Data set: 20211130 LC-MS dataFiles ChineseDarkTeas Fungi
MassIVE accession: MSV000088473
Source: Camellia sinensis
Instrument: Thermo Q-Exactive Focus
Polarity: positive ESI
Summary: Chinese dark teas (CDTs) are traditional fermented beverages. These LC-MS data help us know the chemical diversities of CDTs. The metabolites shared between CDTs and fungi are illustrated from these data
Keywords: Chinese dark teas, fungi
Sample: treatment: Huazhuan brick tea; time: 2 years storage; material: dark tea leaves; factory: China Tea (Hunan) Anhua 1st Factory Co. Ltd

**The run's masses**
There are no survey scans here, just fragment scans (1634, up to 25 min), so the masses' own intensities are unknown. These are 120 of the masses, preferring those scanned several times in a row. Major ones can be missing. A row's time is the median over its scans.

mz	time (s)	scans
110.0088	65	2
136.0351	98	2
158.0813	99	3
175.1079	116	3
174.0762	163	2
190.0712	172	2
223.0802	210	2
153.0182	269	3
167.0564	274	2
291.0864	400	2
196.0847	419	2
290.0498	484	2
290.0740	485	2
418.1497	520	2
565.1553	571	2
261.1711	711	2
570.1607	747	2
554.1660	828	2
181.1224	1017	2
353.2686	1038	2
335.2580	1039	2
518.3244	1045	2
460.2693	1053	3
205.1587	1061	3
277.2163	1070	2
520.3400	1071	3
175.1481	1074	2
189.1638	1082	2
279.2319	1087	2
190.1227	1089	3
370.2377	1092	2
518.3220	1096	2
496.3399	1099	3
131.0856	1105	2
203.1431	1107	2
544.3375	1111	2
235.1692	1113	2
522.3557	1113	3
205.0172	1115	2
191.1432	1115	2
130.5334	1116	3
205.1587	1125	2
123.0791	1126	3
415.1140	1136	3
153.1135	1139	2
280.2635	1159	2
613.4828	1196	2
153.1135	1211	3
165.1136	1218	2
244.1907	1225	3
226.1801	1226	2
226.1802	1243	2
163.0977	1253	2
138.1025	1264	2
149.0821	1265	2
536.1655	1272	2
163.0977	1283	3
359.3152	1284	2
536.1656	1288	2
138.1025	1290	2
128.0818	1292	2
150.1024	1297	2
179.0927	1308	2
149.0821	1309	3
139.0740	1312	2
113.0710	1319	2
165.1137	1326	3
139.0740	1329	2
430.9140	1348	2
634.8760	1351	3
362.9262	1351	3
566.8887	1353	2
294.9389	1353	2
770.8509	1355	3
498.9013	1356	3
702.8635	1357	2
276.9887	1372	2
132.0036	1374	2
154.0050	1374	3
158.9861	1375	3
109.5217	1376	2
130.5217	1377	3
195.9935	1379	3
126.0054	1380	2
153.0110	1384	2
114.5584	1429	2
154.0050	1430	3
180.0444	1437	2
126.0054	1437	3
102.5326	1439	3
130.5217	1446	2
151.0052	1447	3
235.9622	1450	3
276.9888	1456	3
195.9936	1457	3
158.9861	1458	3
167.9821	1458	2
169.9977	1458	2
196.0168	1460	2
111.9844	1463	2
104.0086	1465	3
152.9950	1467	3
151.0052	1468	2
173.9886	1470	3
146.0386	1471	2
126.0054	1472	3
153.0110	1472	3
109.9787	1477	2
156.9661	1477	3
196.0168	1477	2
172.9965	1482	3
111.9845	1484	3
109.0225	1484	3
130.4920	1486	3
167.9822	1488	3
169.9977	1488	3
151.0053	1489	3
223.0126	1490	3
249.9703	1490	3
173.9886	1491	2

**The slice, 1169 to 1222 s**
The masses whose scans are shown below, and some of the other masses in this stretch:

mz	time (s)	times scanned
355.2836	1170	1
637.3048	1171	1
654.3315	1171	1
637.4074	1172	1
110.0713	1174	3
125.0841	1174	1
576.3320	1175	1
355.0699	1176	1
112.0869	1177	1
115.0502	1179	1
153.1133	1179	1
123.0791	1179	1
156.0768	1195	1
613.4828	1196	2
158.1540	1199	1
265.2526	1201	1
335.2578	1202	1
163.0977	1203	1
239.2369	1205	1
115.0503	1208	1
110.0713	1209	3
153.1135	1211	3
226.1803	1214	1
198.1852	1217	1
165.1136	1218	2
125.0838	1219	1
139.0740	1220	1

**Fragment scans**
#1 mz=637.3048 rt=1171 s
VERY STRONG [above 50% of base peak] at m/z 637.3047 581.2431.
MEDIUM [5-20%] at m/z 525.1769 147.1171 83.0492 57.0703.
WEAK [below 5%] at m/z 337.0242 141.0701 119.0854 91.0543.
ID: Best ion formula, uncertain: C33H51O8P2+. This ion alone may not settle the call.
Peak formulas, by exact mass:
  57.0703 C4H9+
  83.0492 C5H7O+
  91.0543 C7H7+
  119.0854 C9H11+
  141.0701 C11H9+
  147.1171 C11H15+
  581.2431 C29H43O8P2+ loss of C4H8
  637.3047 precursor

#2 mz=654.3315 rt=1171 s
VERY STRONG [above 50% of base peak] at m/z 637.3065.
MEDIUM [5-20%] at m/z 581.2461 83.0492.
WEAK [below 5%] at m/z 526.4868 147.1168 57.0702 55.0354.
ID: Tentatively CC(C)(C)c1ccc(OP2(=O)OCC3(CO2)COP(=O)(Oc2ccc(C(C)(C)C)cc2C(C)(C)C)OC3)c(C(C)(C)C)c1 (C33H50O8P2, [M+NH4]+). A better scan would help confirm this.
Chance of each structure for C33H50O8P2 [M+NH4]+:
  0.57 CC(C)(C)c1ccc(OP2(=O)OCC3(CO2)COP(=O)(Oc2ccc(C(C)(C)C)cc2C(C)(C)C)OC3)c(C(C)(C)C)c1
  0.43 none of these
Peak formulas, by exact mass:
  57.0702 C4H9+
  83.0492 C5H7O+
  637.3065 C33H51O8P2+ loss of NH3

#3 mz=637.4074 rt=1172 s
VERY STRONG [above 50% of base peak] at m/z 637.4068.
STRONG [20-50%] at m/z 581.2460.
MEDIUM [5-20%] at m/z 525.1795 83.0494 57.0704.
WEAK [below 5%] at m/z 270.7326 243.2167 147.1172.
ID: By mass alone: 147.1172 C11H15+, 83.0494 C5H7O+, 57.0704 C4H9+. Formula: undetermined. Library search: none.

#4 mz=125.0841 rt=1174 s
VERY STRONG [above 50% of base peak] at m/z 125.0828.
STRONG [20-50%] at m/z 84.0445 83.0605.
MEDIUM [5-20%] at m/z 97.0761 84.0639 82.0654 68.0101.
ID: By mass alone: 97.0761 C5H9N2+, 84.0445 C4H6NO+, 83.0605 C4H7N2+, 82.0654 C5H8N+. Formula: undetermined. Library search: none.

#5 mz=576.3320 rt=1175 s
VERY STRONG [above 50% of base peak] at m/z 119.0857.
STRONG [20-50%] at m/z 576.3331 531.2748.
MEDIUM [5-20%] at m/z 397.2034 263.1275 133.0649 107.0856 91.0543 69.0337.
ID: Likely formula C35H45NO6 ([M+H]+, ion C35H46NO6+). A better scan would help confirm this.
Chance of each structure for C35H45NO6 [M+H]+:
  0.19 Cc1ccc(C)c(COC2CN(OC(=O)OC(C)(C)C)CCC2c2ccc(OCCCOCc3ccccc3)cc2)c1
  0.07 CCc1ccc(COC2CN(C(=O)OC(C)(C)C)CC(O)C2c2ccc(OCCCOCc3ccccc3)cc2)cc1
  0.04 CCc1ccc(COC2CN(OC(=O)OC(C)(C)C)CCC2c2ccc(OCCCOCc3ccccc3)cc2)cc1
  0.70 none of these
Peak formulas, by exact mass:
  69.0337 C4H5O+
  91.0543 C7H7+
  107.0856 C8H11+
  119.0857 C9H11+
  133.0649 C9H9O+
  263.1275 C15H19O4+
  397.2034 C27H27NO2+•
  531.2748 C33H39O6+ loss of C2H7N
  576.3331 precursor

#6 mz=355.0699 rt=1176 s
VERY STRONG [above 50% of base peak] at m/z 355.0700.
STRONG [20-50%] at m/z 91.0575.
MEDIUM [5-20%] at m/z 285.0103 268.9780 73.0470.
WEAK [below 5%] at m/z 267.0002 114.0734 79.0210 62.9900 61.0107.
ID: Likely siloxane background ion.

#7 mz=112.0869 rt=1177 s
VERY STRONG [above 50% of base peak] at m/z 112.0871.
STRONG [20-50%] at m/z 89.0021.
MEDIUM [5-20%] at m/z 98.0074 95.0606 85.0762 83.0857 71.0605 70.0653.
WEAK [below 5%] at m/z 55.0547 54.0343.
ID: Composition C5H10N3+; not identified further. Likely class: Azoles.
Peak formulas, by exact mass:
  54.0343 C3H4N+ loss of C2H6N2
  55.0547 C4H7+ loss of CH3N3
  70.0653 C4H8N+ loss of CH2N2
  71.0605 C3H7N2+ loss of C2H3N
  85.0762 C4H9N2+ loss of HCN
  95.0606 C5H7N2+ loss of NH3
  112.0871 precursor

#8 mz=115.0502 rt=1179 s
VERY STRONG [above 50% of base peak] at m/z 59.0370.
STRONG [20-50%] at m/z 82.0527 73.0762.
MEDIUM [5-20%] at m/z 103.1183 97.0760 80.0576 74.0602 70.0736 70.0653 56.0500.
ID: Best ion formula, uncertain: C4H7N2O2+.
Peak formulas, by exact mass:
  56.0500 C3H6N+ loss of CHNO2

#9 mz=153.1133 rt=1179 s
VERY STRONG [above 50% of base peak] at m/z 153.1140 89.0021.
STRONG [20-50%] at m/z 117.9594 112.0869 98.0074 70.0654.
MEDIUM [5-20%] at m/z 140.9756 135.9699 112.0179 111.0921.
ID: Composition C7H13N4+; not identified further. Much of the strong signal is not assigned to this ion.

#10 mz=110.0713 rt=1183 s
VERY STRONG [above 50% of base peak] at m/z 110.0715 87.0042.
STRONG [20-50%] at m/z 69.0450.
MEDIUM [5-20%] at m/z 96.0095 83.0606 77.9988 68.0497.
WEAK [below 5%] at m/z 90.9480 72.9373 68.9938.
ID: Likely formula C5H7N3 ([M+H]+, ion C5H8N3+).

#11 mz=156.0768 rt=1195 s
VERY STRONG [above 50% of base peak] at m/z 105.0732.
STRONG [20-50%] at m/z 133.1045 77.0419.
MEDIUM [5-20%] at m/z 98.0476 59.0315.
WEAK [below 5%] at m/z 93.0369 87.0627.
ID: Best ion formula, uncertain: C6H10N3O2+. Much of the strong signal is not assigned to this ion.

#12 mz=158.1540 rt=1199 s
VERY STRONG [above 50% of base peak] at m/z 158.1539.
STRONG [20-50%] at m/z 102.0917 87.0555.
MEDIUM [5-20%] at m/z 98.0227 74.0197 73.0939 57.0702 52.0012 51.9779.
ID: Likely formula C9H19NO ([M+H]+, ion C9H20NO+).

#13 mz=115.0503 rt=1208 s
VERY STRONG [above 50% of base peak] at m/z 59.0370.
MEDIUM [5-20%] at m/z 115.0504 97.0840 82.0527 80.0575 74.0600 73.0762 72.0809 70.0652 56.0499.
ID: Best ion formula, uncertain: C4H7N2O2+.
Peak formulas, by exact mass:
  56.0499 C3H6N+ loss of CHNO2
  115.0504 precursor

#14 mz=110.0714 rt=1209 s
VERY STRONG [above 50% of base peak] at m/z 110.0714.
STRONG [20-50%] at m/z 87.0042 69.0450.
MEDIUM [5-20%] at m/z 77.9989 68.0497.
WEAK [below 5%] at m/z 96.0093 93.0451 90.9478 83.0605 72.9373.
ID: Best ion formula, uncertain: C5H8N3+.

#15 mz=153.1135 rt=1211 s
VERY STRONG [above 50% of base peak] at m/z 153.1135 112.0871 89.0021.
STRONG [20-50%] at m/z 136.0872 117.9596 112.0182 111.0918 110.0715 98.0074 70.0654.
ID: Composition C7H13N4+; not identified further.

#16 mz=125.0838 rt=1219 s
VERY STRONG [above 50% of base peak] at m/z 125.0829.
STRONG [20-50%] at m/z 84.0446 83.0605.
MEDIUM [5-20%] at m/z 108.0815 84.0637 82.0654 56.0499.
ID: By mass alone: 84.0446 C4H6NO+, 83.0605 C4H7N2+, 82.0654 C5H8N+, 56.0499 C3H6N+. Formula: undetermined. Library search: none.

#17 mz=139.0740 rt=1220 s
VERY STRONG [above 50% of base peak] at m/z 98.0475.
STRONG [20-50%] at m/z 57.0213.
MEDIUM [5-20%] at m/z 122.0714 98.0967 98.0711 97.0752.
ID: By mass alone: 122.0714 C6H8N3+, 98.0711 C4H8N3+. Formula: undetermined. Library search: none.

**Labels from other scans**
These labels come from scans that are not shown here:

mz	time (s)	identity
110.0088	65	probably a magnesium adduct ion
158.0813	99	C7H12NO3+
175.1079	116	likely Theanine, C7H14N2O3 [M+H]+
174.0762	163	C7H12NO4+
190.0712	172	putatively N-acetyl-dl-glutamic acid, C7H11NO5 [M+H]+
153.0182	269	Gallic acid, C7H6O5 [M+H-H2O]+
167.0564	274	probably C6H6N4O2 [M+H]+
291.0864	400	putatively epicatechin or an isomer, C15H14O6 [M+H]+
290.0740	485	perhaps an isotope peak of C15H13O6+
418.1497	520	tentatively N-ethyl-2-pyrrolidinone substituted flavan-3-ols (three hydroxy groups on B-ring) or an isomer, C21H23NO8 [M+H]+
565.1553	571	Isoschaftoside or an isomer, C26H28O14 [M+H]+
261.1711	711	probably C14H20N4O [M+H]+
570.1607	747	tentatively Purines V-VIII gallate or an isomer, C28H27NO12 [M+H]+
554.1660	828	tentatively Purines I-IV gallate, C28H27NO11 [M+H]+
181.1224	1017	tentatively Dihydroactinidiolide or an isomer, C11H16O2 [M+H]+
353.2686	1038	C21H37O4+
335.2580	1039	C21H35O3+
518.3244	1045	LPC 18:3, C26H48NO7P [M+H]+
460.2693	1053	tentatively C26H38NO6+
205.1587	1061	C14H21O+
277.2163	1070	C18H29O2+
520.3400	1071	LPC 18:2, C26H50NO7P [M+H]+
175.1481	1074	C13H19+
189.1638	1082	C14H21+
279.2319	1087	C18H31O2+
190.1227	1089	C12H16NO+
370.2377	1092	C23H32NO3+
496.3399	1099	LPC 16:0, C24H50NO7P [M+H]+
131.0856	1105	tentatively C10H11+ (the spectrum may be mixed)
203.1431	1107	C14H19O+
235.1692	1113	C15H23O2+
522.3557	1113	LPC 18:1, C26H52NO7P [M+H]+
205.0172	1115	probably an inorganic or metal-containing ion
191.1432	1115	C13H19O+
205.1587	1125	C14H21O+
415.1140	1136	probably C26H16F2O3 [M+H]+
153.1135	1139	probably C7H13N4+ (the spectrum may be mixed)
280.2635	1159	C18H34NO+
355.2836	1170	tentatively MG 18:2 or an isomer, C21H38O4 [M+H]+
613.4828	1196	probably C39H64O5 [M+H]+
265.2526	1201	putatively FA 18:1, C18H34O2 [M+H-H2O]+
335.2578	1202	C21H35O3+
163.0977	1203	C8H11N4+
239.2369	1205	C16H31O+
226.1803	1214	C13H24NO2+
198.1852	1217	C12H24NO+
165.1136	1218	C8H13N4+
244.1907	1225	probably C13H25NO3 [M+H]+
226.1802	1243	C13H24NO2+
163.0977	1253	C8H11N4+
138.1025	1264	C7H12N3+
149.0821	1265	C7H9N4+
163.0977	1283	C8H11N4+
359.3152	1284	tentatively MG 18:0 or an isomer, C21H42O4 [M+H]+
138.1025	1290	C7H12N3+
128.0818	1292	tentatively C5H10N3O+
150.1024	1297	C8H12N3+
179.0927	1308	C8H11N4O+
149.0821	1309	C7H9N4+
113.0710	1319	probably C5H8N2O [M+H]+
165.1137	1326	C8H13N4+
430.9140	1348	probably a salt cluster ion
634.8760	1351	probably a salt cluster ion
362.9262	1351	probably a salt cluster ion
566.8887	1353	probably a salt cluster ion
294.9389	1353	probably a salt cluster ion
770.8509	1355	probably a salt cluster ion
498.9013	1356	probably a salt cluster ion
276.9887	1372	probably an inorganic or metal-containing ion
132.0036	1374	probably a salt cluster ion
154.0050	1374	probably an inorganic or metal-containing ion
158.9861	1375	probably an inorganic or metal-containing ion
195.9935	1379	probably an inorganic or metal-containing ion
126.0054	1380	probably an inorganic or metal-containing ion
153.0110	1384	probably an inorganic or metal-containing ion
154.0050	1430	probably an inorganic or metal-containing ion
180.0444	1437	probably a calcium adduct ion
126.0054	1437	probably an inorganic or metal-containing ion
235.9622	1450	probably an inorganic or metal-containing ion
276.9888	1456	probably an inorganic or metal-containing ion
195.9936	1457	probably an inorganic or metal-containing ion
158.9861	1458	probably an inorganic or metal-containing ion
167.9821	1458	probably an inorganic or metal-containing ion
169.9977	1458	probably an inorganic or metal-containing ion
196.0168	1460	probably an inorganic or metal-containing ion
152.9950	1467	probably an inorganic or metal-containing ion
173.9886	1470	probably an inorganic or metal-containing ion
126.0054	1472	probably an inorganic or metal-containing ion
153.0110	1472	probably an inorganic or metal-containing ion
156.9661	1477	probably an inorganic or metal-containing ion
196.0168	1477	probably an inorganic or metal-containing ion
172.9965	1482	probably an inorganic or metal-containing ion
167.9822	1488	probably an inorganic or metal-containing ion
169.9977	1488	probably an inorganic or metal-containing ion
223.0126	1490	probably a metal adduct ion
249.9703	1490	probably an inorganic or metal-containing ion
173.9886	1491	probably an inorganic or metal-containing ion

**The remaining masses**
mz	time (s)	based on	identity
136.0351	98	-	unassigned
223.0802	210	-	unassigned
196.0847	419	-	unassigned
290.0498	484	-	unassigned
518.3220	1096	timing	probably [M+Na]+ of the molecule that gives 496.3399 (LPC 16:0)
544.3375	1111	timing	probably [M+Na]+ of the molecule that gives 522.3557 (LPC 18:1)
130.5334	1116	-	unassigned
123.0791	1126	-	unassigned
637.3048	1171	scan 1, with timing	probably [M+H]+ of the molecule that gives 654.3315 (C33H50O8P2), usually a lab contaminant
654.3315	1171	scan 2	tentatively CC(C)(C)c1ccc(OP2(=O)OCC3(CO2)COP(=O)(Oc2ccc(C(C)(C)C)cc2C(C)(C)C)OC3)c(C(C)(C)C)c1, C33H50O8P2 [M+NH4]+, usually a lab contaminant
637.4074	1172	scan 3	unassigned
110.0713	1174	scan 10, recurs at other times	probably C5H7N3 [M+H]+ (perhaps background, or a peak's tail)
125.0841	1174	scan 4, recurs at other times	unassigned (perhaps background, or a peak's tail)
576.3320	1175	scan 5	probably C35H45NO6 [M+H]+
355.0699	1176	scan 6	probably a siloxane background ion
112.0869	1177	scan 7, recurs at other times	C5H10N3+ (perhaps background, or a peak's tail)
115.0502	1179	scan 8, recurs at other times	tentatively C4H7N2O2+ (perhaps background, or a peak's tail)
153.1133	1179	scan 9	probably C7H13N4+ (the spectrum may be mixed)
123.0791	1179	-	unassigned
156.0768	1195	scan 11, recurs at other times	tentatively C6H10N3O2+ (the spectrum may be mixed) (perhaps background, or a peak's tail)
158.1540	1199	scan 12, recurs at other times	probably C9H19NO [M+H]+ (perhaps background, or a peak's tail)
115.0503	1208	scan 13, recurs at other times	tentatively C4H7N2O2+ (perhaps background, or a peak's tail)
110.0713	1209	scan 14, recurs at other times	tentatively C5H8N3+ (perhaps background, or a peak's tail)
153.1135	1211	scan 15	probably C7H13N4+
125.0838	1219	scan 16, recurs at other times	unassigned (perhaps background, or a peak's tail)
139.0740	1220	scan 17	unassigned
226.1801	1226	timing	probably [M+H-H2O]+ of the molecule that gives 244.1907 (C13H25NO3)
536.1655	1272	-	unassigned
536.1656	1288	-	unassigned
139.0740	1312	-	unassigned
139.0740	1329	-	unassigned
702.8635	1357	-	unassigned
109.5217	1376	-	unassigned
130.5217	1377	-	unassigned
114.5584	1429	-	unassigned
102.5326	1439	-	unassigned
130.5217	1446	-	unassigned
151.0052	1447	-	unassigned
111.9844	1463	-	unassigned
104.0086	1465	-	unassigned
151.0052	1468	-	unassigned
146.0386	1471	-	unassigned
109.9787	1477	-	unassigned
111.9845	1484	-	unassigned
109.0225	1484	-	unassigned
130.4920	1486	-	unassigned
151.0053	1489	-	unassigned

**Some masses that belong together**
- At 1099 s, 2 masses probably come from one molecule, LPC 16:0 (C24H50NO7P): 496.3399 [M+H]+ and 518.3220 [M+Na]+.
- At 1113 s, 2 masses probably come from one molecule, LPC 18:1 (C26H52NO7P): 522.3557 [M+H]+ and 544.3375 [M+Na]+.
- At 1171 s, 2 masses probably come from one molecule, tentatively CC(C)(C)c1ccc(OP2(=O)OCC3(CO2)COP(=O)(Oc2ccc(C(C)(C)C)cc2C(C)(C)C)OC3)c(C(C)(C)C)c1 (C33H50O8P2), usually a lab contaminant: 654.3315 [M+NH4]+ and 637.3048 [M+H]+.
- At 1225 s, 2 masses probably come from one molecule, C13H25NO3: 244.1907 [M+H]+ and 226.1801 [M+H-H2O]+.